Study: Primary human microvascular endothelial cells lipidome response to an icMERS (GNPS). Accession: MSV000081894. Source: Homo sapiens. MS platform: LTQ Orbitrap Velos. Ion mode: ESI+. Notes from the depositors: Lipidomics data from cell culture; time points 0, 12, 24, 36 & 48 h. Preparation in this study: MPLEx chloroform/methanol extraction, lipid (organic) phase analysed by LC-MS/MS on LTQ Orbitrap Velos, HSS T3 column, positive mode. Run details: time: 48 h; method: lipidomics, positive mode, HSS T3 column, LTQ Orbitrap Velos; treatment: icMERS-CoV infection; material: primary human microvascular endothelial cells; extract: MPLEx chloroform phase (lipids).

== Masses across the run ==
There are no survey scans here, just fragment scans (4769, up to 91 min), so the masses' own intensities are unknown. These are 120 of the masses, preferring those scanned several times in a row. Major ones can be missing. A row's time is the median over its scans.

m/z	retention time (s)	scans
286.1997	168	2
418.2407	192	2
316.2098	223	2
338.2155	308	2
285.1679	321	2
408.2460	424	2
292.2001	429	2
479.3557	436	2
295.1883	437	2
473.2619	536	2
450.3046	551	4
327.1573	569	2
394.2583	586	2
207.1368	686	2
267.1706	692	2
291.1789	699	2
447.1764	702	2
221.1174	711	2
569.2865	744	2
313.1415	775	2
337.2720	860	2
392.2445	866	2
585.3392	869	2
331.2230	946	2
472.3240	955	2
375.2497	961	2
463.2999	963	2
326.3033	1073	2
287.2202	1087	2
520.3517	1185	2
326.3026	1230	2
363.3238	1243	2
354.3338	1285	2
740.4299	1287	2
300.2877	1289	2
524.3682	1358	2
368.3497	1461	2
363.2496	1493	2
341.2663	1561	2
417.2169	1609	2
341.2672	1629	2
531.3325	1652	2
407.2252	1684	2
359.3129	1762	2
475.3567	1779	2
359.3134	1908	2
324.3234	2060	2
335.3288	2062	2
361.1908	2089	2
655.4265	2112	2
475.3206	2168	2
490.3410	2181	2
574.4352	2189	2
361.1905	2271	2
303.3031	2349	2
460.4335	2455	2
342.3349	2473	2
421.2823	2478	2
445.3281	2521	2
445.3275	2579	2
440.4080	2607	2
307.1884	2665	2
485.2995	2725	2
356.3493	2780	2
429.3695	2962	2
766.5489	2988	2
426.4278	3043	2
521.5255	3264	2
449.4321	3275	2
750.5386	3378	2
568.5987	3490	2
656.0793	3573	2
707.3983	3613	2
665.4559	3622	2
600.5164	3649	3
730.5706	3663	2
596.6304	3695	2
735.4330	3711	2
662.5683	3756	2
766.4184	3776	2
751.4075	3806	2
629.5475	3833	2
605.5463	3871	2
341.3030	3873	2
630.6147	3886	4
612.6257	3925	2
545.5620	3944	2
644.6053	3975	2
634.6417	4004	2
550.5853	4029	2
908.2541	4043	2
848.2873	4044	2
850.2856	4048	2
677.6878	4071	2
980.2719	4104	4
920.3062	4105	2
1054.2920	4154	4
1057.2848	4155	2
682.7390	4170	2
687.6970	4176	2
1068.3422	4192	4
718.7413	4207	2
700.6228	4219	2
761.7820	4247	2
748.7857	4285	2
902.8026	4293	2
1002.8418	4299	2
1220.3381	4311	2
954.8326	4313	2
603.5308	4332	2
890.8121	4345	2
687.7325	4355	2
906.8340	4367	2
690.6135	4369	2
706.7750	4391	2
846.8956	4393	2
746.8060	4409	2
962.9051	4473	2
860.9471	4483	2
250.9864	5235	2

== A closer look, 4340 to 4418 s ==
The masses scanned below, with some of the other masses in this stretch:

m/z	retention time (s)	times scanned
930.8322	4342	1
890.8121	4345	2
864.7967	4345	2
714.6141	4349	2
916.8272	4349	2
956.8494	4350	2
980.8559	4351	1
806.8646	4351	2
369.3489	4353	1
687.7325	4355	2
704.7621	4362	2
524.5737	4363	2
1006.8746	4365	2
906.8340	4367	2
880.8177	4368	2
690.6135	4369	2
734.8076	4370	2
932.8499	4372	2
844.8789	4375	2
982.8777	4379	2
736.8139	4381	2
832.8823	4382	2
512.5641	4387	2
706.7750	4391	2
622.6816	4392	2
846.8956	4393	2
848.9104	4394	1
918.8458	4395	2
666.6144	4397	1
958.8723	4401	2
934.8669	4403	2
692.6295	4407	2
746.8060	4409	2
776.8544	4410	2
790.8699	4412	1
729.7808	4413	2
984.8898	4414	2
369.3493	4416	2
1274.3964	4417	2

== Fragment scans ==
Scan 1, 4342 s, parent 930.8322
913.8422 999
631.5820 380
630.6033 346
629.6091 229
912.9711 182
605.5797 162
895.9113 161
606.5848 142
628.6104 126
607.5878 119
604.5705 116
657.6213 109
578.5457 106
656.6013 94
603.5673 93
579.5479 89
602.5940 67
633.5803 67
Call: Tentative composition C59H110NO6+. What was isolated is the M+2 isotope of that ion.

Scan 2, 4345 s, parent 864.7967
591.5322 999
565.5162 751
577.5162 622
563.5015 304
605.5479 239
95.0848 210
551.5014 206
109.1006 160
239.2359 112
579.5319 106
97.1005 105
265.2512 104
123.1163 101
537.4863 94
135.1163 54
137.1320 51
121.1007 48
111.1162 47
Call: triacylglycerol; TG 51:1; C54H102O6; [M+NH4]+.
Assigned peaks:
- 605.5479 = C39H73O4+
- 591.5322 = C38H71O4+
- 579.5319 = C37H71O4+
- 577.5162 = C37H69O4+
- 565.5162 = C36H69O4+
- 563.5015 = C36H67O4+
- 551.5014 = C35H67O4+
- 537.4863 = C34H65O4+
- 265.2512 = C18H33O+
- 239.2359 = C16H31O+
- 137.1320 = C10H17+
- 135.1163 = C10H15+
- 123.1163 = C9H15+
- 121.1007 = C9H13+
- 111.1162 = C8H15+
- 109.1006 = C8H13+
- 97.1005 = C7H13+
- 95.0848 = C7H11+

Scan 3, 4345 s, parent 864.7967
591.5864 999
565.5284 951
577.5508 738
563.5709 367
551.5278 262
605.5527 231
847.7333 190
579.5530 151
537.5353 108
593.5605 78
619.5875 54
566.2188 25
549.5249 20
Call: Tentative composition C54H106NO6+.

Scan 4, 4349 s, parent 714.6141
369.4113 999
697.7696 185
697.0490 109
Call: Tentative composition C49H80NO2+. A better scan would help confirm this.

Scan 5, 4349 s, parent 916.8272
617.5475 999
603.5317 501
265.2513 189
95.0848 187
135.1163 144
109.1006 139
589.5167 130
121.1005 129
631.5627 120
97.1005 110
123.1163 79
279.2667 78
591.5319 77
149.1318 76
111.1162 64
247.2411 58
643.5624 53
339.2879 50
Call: Lipid: TG 55:3 (C58H106O6, [M+NH4]+).
Assigned peaks:
- 643.5624 = C42H75O4+
- 631.5627 = C41H75O4+
- 617.5475 = C40H73O4+
- 603.5317 = C39H71O4+
- 591.5319 = C38H71O4+
- 589.5167 = C38H69O4+
- 339.2879 = C21H39O3+
- 279.2667 = C19H35O+
- 265.2513 = C18H33O+
- 247.2411 = C18H31+
- 149.1318 = C11H17+
- 135.1163 = C10H15+
- 123.1163 = C9H15+
- 121.1005 = C9H13+
- 111.1162 = C8H15+
- 109.1006 = C8H13+
- 97.1005 = C7H13+
- 95.0848 = C7H11+

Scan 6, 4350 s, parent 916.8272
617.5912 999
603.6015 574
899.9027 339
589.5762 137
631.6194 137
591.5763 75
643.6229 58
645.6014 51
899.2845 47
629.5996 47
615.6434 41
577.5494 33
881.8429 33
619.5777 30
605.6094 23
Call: Tentative composition C58H110NO6+.

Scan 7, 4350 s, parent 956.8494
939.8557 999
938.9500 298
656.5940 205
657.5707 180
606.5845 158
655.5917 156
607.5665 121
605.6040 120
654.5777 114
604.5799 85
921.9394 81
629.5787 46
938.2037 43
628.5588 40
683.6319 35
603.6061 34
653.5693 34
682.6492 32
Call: Tentative composition C61H112NO6+. What was isolated is the M+2 isotope of that ion.

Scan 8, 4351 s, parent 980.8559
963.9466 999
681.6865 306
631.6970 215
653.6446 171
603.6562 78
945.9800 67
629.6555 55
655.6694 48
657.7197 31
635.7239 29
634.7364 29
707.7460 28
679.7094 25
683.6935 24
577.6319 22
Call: Tentative composition C63H114NO6+. Some main peaks are unassigned, so the spectrum may be mixed.

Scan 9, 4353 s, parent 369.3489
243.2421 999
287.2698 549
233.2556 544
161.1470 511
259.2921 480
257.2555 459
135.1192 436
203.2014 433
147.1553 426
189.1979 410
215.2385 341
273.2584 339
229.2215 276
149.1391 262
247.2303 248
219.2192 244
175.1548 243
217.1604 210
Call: Composition C27H45+; not identified further. A better scan would help confirm this. Some main peaks are unassigned, so the spectrum may be mixed.

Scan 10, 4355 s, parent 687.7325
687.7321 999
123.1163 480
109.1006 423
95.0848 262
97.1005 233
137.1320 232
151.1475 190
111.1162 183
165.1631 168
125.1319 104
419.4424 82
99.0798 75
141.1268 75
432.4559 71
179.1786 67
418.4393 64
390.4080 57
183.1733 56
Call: Formula candidates: C48H95O+, score 0.60. If right, neutral C48H94O, [M+H]+. Assuming C48H95O+: fragments: 183.1733 C12H23O+, 179.1786 C13H23+, 165.1631 C12H21+, 151.1475 C11H19+, 141.1268 C9H17O+, 137.1320 C10H17+, 125.1319 C9H17+, 123.1163 C9H15+, 111.1162 C8H15+, 109.1006 C8H13+, 99.0798 C6H11O+, 97.1005 C7H13+, 95.0848 C7H11+.

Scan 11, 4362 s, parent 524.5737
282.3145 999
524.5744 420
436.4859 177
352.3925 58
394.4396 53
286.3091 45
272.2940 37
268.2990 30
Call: Likely formula C35H74NO ([M]+, ion C35H74NO+). Class: Organonitrogen compounds.
Assigned peaks:
- 524.5744 = precursor
- 436.4859 = C30H62N+
- 394.4396 = C27H56N+
- 352.3925 = C24H50N+
- 286.3091 = C18H40NO+
- 282.3145 = C19H40N+

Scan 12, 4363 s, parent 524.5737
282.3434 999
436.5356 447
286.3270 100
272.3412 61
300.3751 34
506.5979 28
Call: Composition C35H74NO+; not identified further. A better scan would help confirm this. Some main peaks are unassigned, so the spectrum may be mixed.

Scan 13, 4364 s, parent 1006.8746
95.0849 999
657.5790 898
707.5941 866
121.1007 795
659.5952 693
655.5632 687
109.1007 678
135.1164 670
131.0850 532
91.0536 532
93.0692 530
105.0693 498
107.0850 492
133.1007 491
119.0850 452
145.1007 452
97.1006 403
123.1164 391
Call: Lipid: TG 62:7 (C65H112O6, [M+NH4]+).
Assigned peaks:
- 707.5941 = C47H79O4+
- 659.5952 = C43H79O4+
- 657.5790 = C43H77O4+
- 655.5632 = C43H75O4+
- 145.1007 = C11H13+
- 135.1164 = C10H15+
- 133.1007 = C10H13+
- 131.0850 = C10H11+
- 123.1164 = C9H15+
- 121.1007 = C9H13+
- 119.0850 = C9H11+
- 109.1007 = C8H13+
- 107.0850 = C8H11+
- 105.0693 = C8H9+
- 97.1006 = C7H13+
- 95.0849 = C7H11+
- 93.0692 = C7H9+
- 91.0536 = C7H7+

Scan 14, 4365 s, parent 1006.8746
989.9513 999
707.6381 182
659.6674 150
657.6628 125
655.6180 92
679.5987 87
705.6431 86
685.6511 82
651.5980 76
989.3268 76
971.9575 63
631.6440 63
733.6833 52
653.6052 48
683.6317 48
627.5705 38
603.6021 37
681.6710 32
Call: Composition C65H116NO6+; not identified further. Some main peaks are unassigned, so the spectrum may be mixed.

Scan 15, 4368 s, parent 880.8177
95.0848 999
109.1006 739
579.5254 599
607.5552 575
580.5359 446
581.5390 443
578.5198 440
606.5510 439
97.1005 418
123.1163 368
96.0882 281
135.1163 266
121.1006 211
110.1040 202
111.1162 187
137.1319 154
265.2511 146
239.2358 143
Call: By mass alone: 137.1319 C10H17+, 135.1163 C10H15+, 123.1163 C9H15+, 121.1006 C9H13+, 111.1162 C8H15+, 109.1006 C8H13+, 97.1005 C7H13+, 95.0848 C7H11+.

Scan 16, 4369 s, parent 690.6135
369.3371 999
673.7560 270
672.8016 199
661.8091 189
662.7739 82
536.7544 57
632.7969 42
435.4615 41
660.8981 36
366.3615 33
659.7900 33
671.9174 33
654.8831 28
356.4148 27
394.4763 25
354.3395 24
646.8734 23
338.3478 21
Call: Tentative composition C47H80NO2+. A better scan would help confirm this.
Assigned peaks:
- 369.3371 = C26H43N+•

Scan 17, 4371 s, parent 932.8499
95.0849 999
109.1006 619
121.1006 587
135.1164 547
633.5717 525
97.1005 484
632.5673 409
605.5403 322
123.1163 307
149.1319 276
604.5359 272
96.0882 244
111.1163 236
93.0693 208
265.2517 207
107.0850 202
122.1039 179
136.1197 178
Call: Tentative composition C59H112NO6+.

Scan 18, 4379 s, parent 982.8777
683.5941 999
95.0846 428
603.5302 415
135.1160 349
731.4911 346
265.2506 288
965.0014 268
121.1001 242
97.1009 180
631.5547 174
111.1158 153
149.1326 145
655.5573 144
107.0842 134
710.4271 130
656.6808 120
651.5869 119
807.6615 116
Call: triacylglycerol; TG 60:5; C63H112O6; [M+NH4]+.
Assigned peaks:
- 683.5941 = C45H79O4+
- 651.5869 = C41H79O5+
- 603.5302 = C39H71O4+
- 265.2506 = C18H33O+
- 149.1326 = C11H17+
- 135.1160 = C10H15+
- 121.1001 = C9H13+
- 111.1158 = C8H15+
- 107.0842 = C8H11+
- 97.1009 = C7H13+
- 95.0846 = C7H11+

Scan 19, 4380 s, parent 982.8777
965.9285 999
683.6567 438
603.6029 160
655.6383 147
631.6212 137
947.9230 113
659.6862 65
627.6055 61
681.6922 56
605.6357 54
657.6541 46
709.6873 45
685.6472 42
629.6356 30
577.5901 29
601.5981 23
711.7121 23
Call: Tentative composition C63H116NO6+. Some main peaks are unassigned, so the spectrum may be mixed.

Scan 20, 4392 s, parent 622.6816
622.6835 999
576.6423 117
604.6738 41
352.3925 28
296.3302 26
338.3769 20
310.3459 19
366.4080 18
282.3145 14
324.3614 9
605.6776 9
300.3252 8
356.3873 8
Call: Likely formula C42H87NO ([M+H]+, ion C42H88NO+).
Assigned peaks:
- 622.6835 = precursor
- 604.6738 = C42H86N+
- 576.6423 = C40H82N+
- 366.4080 = C25H52N+
- 356.3873 = C23H50NO+
- 352.3925 = C24H50N+
- 338.3769 = C23H48N+
- 324.3614 = C22H46N+
- 310.3459 = C21H44N+
- 300.3252 = C19H42NO+
- 296.3302 = C20H42N+
- 282.3145 = C19H40N+

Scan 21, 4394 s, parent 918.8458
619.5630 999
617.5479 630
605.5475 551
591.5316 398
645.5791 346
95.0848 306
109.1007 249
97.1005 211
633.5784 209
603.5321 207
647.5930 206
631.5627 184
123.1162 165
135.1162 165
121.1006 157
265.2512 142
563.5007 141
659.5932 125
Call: [M+NH4]+ of TG 55:2, C58H108O6 (rule-based lipid annotation). Only the total of carbons and double bonds is known.
Assigned peaks:
- 659.5932 = C43H79O4+
- 647.5930 = C42H79O4+
- 645.5791 = C42H77O4+
- 633.5784 = C41H77O4+
- 631.5627 = C41H75O4+
- 619.5630 = C40H75O4+
- 617.5479 = C40H73O4+
- 605.5475 = C39H73O4+
- 603.5321 = C39H71O4+
- 591.5316 = C38H71O4+
- 563.5007 = C36H67O4+
- 265.2512 = C18H33O+
- 135.1162 = C10H15+
- 123.1162 = C9H15+
- 121.1006 = C9H13+
- 109.1007 = C8H13+
- 97.1005 = C7H13+
- 95.0848 = C7H11+

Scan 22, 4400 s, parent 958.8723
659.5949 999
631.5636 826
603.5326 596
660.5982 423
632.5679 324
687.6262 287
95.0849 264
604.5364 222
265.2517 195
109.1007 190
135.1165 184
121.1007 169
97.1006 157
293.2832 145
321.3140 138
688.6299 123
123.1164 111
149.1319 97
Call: [M+NH4]+ of TG 58:3, C61H112O6 (rule-based lipid annotation).
Assigned peaks:
- 687.6262 = C45H83O4+
- 659.5949 = C43H79O4+
- 631.5636 = C41H75O4+
- 603.5326 = C39H71O4+
- 321.3140 = C22H41O+
- 293.2832 = C20H37O+
- 265.2517 = C18H33O+
- 149.1319 = C11H17+
- 135.1165 = C10H15+
- 123.1164 = C9H15+
- 121.1007 = C9H13+
- 109.1007 = C8H13+
- 97.1006 = C7H13+
- 95.0849 = C7H11+

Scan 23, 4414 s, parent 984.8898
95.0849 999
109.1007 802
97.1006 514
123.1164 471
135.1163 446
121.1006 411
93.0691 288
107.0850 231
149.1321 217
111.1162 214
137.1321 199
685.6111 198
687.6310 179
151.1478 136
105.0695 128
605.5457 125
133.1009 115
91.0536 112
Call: Tentative composition C63H118NO6+.
Assigned peaks:
- 685.6111 = C45H81O4+
- 605.5457 = C39H73O4+
- 151.1478 = C11H19+
- 149.1321 = C11H17+
- 137.1321 = C10H17+
- 135.1163 = C10H15+
- 133.1009 = C10H13+
- 123.1164 = C9H15+
- 121.1006 = C9H13+
- 111.1162 = C8H15+
- 109.1007 = C8H13+
- 107.0850 = C8H11+
- 105.0695 = C8H9+
- 97.1006 = C7H13+
- 95.0849 = C7H11+
- 93.0691 = C7H9+
- 91.0536 = C7H7+

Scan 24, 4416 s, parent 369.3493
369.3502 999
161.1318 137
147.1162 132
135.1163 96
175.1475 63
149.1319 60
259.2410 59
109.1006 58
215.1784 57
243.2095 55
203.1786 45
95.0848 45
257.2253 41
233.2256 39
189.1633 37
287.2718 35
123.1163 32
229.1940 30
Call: Composition C27H45+; not identified further. Class: Steroids and steroid derivatives.
Assigned peaks:
- 369.3502 = precursor
- 287.2718 = C21H35+
- 259.2410 = C19H31+
- 257.2253 = C19H29+
- 243.2095 = C18H27+
- 233.2256 = C17H29+
- 229.1940 = C17H25+
- 215.1784 = C16H23+
- 203.1786 = C15H23+
- 189.1633 = C14H21+
- 175.1475 = C13H19+
- 161.1318 = C12H17+
- 149.1319 = C11H17+
- 147.1162 = C11H15+
- 135.1163 = C10H15+
- 123.1163 = C9H15+
- 109.1006 = C8H13+
- 95.0848 = C7H11+

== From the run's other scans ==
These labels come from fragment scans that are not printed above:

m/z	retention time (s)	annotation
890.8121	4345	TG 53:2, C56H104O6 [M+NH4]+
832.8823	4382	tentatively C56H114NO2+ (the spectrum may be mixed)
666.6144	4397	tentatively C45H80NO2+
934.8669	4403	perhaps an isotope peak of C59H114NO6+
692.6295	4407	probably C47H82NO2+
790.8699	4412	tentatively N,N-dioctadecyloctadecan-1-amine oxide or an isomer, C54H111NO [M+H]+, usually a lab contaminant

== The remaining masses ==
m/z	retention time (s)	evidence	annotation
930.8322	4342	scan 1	perhaps an isotope peak of C59H110NO6+
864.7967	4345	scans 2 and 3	TG 51:1, C54H102O6 [M+NH4]+
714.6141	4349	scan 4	tentatively C49H80NO2+
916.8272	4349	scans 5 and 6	TG 55:3, C58H106O6 [M+NH4]+
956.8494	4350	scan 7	perhaps an isotope peak of C61H112NO6+
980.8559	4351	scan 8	tentatively C63H114NO6+ (the spectrum may be mixed)
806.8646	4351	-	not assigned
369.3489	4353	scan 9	probably C27H45+ (the spectrum may be mixed)
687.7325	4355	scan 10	not assigned
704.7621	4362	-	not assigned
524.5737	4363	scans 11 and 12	probably C35H74NO [M]+
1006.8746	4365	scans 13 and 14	TG 62:7, C65H112O6 [M+NH4]+
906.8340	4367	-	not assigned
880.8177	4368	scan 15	not assigned
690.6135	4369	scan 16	tentatively C47H80NO2+
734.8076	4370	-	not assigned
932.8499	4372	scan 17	perhaps an isotope peak of C59H112NO6+
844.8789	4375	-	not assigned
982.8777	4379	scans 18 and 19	TG 60:5, C63H112O6 [M+NH4]+
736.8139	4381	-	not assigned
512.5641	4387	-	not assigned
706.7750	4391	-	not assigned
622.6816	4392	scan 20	probably C42H87NO [M+H]+
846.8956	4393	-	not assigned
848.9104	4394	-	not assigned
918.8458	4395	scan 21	TG 55:2, C58H108O6 [M+NH4]+
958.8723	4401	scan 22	TG 58:3, C61H112O6 [M+NH4]+
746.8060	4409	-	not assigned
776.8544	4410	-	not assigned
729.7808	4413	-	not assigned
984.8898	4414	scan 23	tentatively C63H118NO6+
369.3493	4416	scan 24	C27H45+
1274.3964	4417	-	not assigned